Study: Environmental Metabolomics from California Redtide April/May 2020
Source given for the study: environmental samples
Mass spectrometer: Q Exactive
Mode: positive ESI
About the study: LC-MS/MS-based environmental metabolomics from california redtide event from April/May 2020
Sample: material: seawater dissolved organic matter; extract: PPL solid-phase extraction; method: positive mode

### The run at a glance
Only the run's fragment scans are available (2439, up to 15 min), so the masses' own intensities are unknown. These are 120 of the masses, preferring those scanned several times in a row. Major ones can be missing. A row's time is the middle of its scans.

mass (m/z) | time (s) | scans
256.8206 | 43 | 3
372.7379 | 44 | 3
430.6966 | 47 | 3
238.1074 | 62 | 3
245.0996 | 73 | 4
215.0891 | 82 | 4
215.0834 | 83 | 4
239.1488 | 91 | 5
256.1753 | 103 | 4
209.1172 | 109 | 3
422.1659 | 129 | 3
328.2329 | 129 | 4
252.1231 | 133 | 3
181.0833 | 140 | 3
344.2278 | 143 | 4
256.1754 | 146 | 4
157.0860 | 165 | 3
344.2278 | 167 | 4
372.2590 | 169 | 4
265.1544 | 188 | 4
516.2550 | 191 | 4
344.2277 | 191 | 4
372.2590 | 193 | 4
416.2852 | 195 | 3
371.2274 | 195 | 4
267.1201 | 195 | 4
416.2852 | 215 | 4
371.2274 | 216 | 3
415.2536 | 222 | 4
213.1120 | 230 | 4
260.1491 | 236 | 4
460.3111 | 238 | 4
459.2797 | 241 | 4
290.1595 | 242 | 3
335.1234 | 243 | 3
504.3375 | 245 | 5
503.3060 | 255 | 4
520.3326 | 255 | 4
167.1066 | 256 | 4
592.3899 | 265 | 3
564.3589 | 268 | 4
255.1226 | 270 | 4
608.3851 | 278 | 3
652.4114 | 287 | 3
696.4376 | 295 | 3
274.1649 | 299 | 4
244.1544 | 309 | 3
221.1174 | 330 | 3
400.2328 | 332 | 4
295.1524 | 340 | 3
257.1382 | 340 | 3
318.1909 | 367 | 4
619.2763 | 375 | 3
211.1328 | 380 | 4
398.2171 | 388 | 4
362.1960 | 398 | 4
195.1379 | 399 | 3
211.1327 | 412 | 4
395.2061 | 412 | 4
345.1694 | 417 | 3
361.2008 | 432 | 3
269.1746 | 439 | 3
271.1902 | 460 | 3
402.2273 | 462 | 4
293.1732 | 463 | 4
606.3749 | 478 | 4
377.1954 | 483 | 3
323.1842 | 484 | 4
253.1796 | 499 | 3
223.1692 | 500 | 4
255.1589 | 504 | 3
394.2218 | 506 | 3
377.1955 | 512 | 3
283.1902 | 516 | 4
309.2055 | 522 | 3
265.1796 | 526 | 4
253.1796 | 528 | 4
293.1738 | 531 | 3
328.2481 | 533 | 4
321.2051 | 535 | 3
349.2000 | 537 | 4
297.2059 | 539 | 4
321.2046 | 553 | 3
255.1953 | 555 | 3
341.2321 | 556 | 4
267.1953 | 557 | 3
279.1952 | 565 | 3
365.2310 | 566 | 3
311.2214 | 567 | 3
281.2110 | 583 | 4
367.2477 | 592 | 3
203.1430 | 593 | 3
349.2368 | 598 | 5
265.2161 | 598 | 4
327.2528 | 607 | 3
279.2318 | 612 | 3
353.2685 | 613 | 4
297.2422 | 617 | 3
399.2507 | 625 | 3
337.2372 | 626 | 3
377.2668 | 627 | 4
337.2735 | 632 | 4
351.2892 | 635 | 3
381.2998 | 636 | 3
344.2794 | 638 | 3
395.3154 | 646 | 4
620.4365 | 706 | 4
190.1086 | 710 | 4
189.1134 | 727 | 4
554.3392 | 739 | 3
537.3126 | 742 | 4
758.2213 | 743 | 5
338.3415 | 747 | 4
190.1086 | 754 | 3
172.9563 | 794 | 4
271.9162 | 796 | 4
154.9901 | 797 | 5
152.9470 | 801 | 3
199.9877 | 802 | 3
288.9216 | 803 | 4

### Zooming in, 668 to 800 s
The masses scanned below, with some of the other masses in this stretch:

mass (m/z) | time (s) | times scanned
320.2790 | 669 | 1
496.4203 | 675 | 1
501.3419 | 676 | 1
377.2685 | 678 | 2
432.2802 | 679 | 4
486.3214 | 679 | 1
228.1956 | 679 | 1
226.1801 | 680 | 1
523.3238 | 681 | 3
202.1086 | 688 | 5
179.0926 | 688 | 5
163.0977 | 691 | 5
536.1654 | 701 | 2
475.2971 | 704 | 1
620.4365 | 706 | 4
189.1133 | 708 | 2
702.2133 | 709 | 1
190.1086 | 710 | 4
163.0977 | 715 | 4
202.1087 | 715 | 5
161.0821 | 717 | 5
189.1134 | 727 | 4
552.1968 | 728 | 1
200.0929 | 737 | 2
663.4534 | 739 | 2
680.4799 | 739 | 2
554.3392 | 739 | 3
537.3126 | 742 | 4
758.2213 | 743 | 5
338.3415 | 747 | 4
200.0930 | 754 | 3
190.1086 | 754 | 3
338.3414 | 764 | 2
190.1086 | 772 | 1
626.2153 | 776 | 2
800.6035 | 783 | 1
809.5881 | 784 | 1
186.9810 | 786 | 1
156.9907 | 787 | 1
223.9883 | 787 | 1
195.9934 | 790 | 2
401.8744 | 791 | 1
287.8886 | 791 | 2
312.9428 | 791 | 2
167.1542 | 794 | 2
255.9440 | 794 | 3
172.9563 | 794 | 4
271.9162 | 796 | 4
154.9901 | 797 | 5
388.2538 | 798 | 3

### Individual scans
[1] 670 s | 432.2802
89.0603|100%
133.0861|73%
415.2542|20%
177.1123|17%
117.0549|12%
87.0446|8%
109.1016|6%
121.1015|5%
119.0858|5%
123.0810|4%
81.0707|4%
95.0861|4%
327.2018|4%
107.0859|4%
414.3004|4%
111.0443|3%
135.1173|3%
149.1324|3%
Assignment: Nonaethylene glycol, OCCOCCOCCOCCOCCOCCOCCOCCOCCO or a close isomer (C18H38O10, [M+NH4]+). Class: Organooxygen compounds.
Structure candidates for C18H38O10 [M+NH4]+, most likely first: Nonaethylene glycol, OCCOCCOCCOCCOCCOCCOCCOCCOCCO, p=0.42; none of these, p=0.58
Peak assignments: 415.2542 C18H39O10+ (loss of NH3); 177.1123 C8H17O4+; 119.0858 C9H11+; 117.0549 C5H9O3+; 109.1016 C8H13+; 95.0861 C7H11+; 89.0603 C4H9O2+; 87.0446 C4H7O2+; 81.0707 C6H9+

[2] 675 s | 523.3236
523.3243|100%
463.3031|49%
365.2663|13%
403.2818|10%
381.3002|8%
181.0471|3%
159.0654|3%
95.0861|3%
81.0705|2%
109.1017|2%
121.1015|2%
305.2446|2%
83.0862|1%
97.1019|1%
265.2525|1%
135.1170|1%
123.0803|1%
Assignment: Ion C27H48NaO8+, likely [M+Na]+ of C27H48O8; structure open.
Peak assignments: 523.3243 precursor; 463.3031 C25H44NaO6+ (loss of C2H4O2); 403.2818 C23H40NaO4+; 381.3002 C23H41O4+; 365.2663 C20H38NaO4+; 181.0471 C7H10NaO4+; 159.0654 C7H11O4+; 109.1017 C8H13+; 95.0861 C7H11+; 81.0705 C6H9+

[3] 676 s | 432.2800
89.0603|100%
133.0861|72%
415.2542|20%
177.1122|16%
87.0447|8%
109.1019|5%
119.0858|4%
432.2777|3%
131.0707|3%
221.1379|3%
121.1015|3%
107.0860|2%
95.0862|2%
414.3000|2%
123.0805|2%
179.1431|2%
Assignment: Nonaethylene glycol, OCCOCCOCCOCCOCCOCCOCCOCCOCCO or a close isomer (C18H38O10, [M+NH4]+). Class: Organooxygen compounds.
Structure candidates for C18H38O10 [M+NH4]+, most likely first: Nonaethylene glycol, OCCOCCOCCOCCOCCOCCOCCOCCOCCO, p=0.43; none of these, p=0.57
Peak assignments: 432.2777 precursor; 415.2542 C18H39O10+ (loss of NH3); 177.1122 C8H17O4+; 109.1019 C8H13+; 89.0603 C4H9O2+; 87.0447 C4H7O2+

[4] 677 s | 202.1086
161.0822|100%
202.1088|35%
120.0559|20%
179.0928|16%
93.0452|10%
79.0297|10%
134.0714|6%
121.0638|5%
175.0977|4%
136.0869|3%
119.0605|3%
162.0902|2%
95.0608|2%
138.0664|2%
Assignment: Ion formula C10H12N5+; adduct and structure open.
Peak assignments: 202.1088 precursor; 161.0822 C8H9N4+ (loss of C2H3N); 134.0714 C7H8N3+ (loss of C3H4N2); 120.0559 C6H6N3+ (loss of C4H6N2); 93.0452 C5H5N2+; 79.0297 C4H3N2+

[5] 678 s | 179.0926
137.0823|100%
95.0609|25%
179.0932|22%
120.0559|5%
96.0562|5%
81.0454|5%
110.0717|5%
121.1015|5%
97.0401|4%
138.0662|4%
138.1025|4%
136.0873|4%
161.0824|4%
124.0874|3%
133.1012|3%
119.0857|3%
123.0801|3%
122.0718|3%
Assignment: Ion formula C8H11N4O+; adduct and structure open.
Peak assignments: 179.0932 precursor; 138.0662 C6H8N3O+ (loss of C2H3N); 137.0823 C6H9N4+ (loss of C2H2O); 136.0873 C7H10N3+ (loss of HNCO); 120.0559 C6H6N3+ (loss of C2H5NO); 110.0717 C5H8N3+ (loss of C3H3NO); 97.0401 C4H5N2O+ (loss of C4H6N2); 96.0562 C4H6N3+ (loss of C4H5NO); 95.0609 C5H7N2+ (loss of C3H4N2O); 81.0454 C4H5N2+ (loss of C4H6N2O)

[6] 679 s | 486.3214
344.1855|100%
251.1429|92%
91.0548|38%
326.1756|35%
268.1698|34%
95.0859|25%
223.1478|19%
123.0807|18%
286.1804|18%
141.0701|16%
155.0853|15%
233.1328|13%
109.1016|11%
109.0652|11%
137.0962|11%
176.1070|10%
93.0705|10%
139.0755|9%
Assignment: Ion formula C29H44NO5+; adduct and structure open.
Peak assignments: 326.1756 C20H24NO3+; 286.1804 C18H24NO2+; 268.1698 C18H22NO+; 251.1429 C18H19O+; 233.1328 C18H17+; 223.1478 C17H19+; 176.1070 C11H14NO+; 155.0853 C12H11+; 141.0701 C11H9+; 139.0755 C8H11O2+; 109.1016 C8H13+; 109.0652 C7H9O+; 95.0859 C7H11+; 93.0705 C7H9+; 91.0548 C7H7+

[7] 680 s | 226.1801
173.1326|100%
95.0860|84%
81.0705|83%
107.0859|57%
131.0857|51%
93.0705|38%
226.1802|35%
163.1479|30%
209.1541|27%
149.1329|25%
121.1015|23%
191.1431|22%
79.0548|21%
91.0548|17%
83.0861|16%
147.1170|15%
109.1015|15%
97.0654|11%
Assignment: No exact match. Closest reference: Brassylic acid, O=C(O)CCCCCCCCCCCC(=O)O ([M+H-H2O]+ 227.1642), shifted by -0.9840 (+HN -O). Ion formula C13H24NO2+. Suggests O replaced by NH (such as acid to amide). The formula is firmer than the structure.
Peak assignments: 226.1802 precursor; 209.1541 C13H21O2+ (loss of NH3); 191.1431 C13H19O+ (loss of H2O + NH3); 173.1326 C13H17+ (loss of 2 H2O + NH3); 163.1479 C12H19+ (loss of CH5NO2); 149.1329 C11H17+ (loss of C2H7NO2); 147.1170 C11H15+; 131.0857 C10H11+; 109.1015 C8H13+; 107.0859 C8H11+; 97.0654 C6H9O+; 95.0860 C7H11+; 93.0705 C7H9+; 91.0548 C7H7+; 83.0861 C6H11+; 81.0705 C6H9+; 79.0548 C6H7+

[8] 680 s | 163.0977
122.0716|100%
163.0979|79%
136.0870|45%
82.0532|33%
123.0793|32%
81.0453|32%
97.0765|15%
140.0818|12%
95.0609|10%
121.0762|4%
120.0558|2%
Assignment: Ion formula C8H11N4+; adduct and structure open.
Peak assignments: 163.0979 precursor; 136.0870 C7H10N3+ (loss of HCN); 122.0716 C6H8N3+ (loss of C2H3N); 97.0765 C5H9N2+ (loss of C3H2N2); 95.0609 C5H7N2+ (loss of C3H4N2); 81.0453 C4H5N2+ (loss of C4H6N2)

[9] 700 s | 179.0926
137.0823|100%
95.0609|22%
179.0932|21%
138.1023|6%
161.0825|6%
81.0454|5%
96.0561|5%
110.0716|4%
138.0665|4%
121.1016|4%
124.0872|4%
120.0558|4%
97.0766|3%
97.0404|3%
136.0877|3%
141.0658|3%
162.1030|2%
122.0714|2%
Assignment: Ion formula C8H11N4O+; adduct and structure open.
Peak assignments: 179.0932 precursor; 161.0825 C8H9N4+ (loss of H2O); 138.0665 C6H8N3O+ (loss of C2H3N); 137.0823 C6H9N4+ (loss of C2H2O); 124.0872 C6H10N3+ (loss of C2HNO); 110.0716 C5H8N3+ (loss of C3H3NO); 96.0561 C4H6N3+ (loss of C4H5NO); 95.0609 C5H7N2+ (loss of C3H4N2O); 81.0454 C4H5N2+ (loss of C4H6N2O)

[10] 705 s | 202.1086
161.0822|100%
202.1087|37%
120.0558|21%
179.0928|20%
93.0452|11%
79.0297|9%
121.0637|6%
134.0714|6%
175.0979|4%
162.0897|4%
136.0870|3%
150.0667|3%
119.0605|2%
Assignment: Ion formula C10H12N5+; adduct and structure open.
Peak assignments: 202.1087 precursor; 175.0979 C9H11N4+ (loss of HCN); 161.0822 C8H9N4+ (loss of C2H3N); 134.0714 C7H8N3+ (loss of C3H4N2); 120.0558 C6H6N3+ (loss of C4H6N2); 93.0452 C5H5N2+; 79.0297 C4H3N2+

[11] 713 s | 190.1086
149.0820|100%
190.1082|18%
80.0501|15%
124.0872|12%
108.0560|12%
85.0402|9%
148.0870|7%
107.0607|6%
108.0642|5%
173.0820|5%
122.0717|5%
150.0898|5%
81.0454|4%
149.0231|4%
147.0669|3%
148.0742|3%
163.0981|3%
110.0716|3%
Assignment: Ion formula C9H12N5+; adduct and structure open.
Peak assignments: 190.1082 precursor; 173.0820 C9H9N4+ (loss of NH3); 149.0820 C7H9N4+ (loss of C2H3N); 148.0870 C8H10N3+ (loss of CH2N2); 124.0872 C6H10N3+ (loss of C3H2N2); 122.0717 C6H8N3+ (loss of C3H4N2); 108.0560 C5H6N3+ (loss of C4H6N2); 107.0607 C6H7N2+ (loss of C3H5N3); 81.0454 C4H5N2+; 80.0501 C5H6N+

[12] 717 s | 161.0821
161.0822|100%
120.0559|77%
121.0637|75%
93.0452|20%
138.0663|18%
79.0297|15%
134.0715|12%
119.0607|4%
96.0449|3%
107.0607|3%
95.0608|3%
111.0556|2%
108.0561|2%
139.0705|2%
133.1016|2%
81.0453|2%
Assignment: Ion formula C8H9N4+; adduct and structure open.
Peak assignments: 161.0822 precursor; 134.0715 C7H8N3+ (loss of HCN); 121.0637 C6H7N3+•; 120.0559 C6H6N3+ (loss of C2H3N); 119.0607 C7H7N2+ (loss of CH2N2); 107.0607 C6H7N2+ (loss of C2H2N2); 93.0452 C5H5N2+ (loss of C3H4N2); 79.0297 C4H3N2+ (loss of C4H6N2)

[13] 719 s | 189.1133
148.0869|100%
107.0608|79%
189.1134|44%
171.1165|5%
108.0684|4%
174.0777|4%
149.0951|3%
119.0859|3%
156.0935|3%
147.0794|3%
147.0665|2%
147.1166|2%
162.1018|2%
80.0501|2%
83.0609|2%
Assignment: Ion formula C10H13N4+; adduct and structure open.
Peak assignments: 189.1134 precursor; 148.0869 C8H10N3+ (loss of C2H3N); 107.0608 C6H7N2+ (loss of C4H6N2)

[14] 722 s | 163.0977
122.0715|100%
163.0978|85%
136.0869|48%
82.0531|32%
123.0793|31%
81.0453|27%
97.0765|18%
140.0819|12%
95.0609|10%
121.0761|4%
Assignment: Ion formula C8H11N4+; adduct and structure open.
Peak assignments: 163.0978 precursor; 136.0869 C7H10N3+ (loss of HCN); 122.0715 C6H8N3+ (loss of C2H3N); 97.0765 C5H9N2+ (loss of C3H2N2); 95.0609 C5H7N2+ (loss of C3H4N2); 81.0453 C4H5N2+ (loss of C4H6N2)

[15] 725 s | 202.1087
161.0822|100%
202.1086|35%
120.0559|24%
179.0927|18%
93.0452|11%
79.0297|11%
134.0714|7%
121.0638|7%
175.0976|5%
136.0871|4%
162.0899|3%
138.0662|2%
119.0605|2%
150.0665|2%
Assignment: Ion formula C10H12N5+; adduct and structure open.
Peak assignments: 202.1086 precursor; 175.0976 C9H11N4+ (loss of HCN); 161.0822 C8H9N4+ (loss of C2H3N); 136.0871 C7H10N3+ (loss of C3H2N2); 134.0714 C7H8N3+ (loss of C3H4N2); 120.0559 C6H6N3+ (loss of C4H6N2); 93.0452 C5H5N2+; 79.0297 C4H3N2+

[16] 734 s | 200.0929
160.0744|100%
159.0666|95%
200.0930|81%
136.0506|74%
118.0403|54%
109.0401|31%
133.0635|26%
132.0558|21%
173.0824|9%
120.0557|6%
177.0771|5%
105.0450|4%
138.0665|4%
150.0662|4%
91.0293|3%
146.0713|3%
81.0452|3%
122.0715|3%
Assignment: Ion formula C10H10N5+; adduct and structure open.
Peak assignments: 200.0930 precursor; 173.0824 C9H9N4+ (loss of HCN); 160.0744 C8H8N4+•; 159.0666 C8H7N4+ (loss of C2H3N); 133.0635 C7H7N3+•; 132.0558 C7H6N3+ (loss of C3H4N2); 120.0557 C6H6N3+ (loss of C4H4N2); 118.0403 C6H4N3+ (loss of C4H6N2); 105.0450 C6H5N2+ (loss of C4H5N3)

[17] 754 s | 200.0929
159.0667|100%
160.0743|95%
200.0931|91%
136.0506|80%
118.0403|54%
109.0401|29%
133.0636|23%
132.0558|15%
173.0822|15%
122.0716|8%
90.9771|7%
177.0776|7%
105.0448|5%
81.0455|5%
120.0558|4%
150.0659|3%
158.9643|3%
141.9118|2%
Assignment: Ion formula C10H10N5+; adduct and structure open.
Peak assignments: 200.0931 precursor; 173.0822 C9H9N4+ (loss of HCN); 160.0743 C8H8N4+•; 159.0667 C8H7N4+ (loss of C2H3N); 133.0636 C7H7N3+•; 132.0558 C7H6N3+ (loss of C3H4N2); 122.0716 C6H8N3+ (loss of C4H2N2); 118.0403 C6H4N3+ (loss of C4H6N2); 105.0448 C6H5N2+ (loss of C4H5N3); 81.0455 C4H5N2+

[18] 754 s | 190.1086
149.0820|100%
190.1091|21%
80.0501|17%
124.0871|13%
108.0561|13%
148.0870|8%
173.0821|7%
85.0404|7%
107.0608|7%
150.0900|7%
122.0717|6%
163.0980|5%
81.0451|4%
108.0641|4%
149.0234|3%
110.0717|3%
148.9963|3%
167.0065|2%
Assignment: Ion formula C9H12N5+; adduct and structure open.
Peak assignments: 190.1091 precursor; 173.0821 C9H9N4+ (loss of NH3); 163.0980 C8H11N4+ (loss of HCN); 149.0820 C7H9N4+ (loss of C2H3N); 148.0870 C8H10N3+ (loss of CH2N2); 124.0871 C6H10N3+ (loss of C3H2N2); 122.0717 C6H8N3+ (loss of C3H4N2); 108.0561 C5H6N3+ (loss of C4H6N2); 107.0608 C6H7N2+ (loss of C3H5N3); 81.0451 C4H5N2+; 80.0501 C5H6N+

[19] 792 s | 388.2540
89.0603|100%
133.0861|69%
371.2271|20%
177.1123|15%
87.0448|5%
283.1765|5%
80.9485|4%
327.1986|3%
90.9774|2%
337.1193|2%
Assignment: Octaethylene glycol, OCCOCCOCCOCCOCCOCCOCCOCCO or a close isomer (C16H34O9, [M+NH4]+). Class: Organooxygen compounds.
Structure candidates for C16H34O9 [M+NH4]+, most likely first: Octaethylene glycol, OCCOCCOCCOCCOCCOCCOCCOCCO, p=0.45; none of these, p=0.55
Peak assignments: 283.1765 C12H27O7+; 177.1123 C8H17O4+; 89.0603 C4H9O2+; 87.0448 C4H7O2+

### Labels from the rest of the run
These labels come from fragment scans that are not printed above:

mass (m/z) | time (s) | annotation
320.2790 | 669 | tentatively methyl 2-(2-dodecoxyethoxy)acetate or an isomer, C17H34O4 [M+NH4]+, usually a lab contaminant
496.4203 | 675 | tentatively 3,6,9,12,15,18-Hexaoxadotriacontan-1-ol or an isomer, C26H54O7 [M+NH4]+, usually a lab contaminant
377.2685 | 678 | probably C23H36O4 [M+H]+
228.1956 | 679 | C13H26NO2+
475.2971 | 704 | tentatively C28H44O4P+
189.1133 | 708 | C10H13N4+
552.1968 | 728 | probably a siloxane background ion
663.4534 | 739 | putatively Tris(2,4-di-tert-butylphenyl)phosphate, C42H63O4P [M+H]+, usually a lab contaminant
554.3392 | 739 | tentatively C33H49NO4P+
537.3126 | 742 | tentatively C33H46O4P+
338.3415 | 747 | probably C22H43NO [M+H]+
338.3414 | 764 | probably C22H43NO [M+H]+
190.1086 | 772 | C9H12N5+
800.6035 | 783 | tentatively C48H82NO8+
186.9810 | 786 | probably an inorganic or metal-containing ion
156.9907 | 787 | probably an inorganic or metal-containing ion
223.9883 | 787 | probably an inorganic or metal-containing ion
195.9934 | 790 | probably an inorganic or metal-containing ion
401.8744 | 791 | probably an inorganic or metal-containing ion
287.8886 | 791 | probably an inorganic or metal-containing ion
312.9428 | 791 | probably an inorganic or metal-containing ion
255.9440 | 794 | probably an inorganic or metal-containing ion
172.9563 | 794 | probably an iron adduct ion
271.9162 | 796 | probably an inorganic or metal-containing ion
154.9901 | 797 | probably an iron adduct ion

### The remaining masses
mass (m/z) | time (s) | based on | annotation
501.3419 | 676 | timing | probably [M+H]+ of the molecule that gives 523.3238 (C27H48O8)
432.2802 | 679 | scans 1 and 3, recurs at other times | Nonaethylene glycol or an isomer, C18H38O10 [M+NH4]+, usually a lab contaminant (perhaps background, or a peak's tail)
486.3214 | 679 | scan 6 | C29H44NO5+
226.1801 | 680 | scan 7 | C13H24NO2+
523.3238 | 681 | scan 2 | probably C27H48O8 [M+Na]+
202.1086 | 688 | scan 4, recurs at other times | C10H12N5+ (perhaps background, or a peak's tail)
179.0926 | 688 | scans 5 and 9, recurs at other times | C8H11N4O+ (perhaps background, or a peak's tail)
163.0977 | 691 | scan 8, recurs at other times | C8H11N4+ (perhaps background, or a peak's tail)
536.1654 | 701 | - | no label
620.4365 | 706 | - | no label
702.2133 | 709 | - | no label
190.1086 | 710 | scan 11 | C9H12N5+
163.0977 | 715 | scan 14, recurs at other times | C8H11N4+ (perhaps background, or a peak's tail)
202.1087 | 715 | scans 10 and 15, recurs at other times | C10H12N5+ (perhaps background, or a peak's tail)
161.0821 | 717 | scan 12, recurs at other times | C8H9N4+ (perhaps background, or a peak's tail)
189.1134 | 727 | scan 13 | C10H13N4+
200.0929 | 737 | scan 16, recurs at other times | C10H10N5+ (perhaps background, or a peak's tail)
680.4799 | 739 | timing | probably [M+NH4]+ of the molecule that gives 663.4534 (putatively Tris(2,4-di-tert-butylphenyl)phosphate), usually a lab contaminant
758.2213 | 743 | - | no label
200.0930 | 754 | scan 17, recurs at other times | C10H10N5+ (perhaps background, or a peak's tail)
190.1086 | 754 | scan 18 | C9H12N5+
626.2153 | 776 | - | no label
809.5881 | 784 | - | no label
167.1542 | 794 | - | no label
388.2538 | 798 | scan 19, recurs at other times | Octaethylene glycol or an isomer, C16H34O9 [M+NH4]+, usually a lab contaminant (perhaps background, or a peak's tail)

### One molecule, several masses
- At 681 s, 2 masses probably come from one molecule, C27H48O8: 523.3238 [M+Na]+ and 501.3419 [M+H]+.
- At 739 s, 2 masses probably come from one molecule, putatively Tris(2,4-di-tert-butylphenyl)phosphate (C42H63O4P), usually a lab contaminant: 663.4534 [M+H]+ and 680.4799 [M+NH4]+.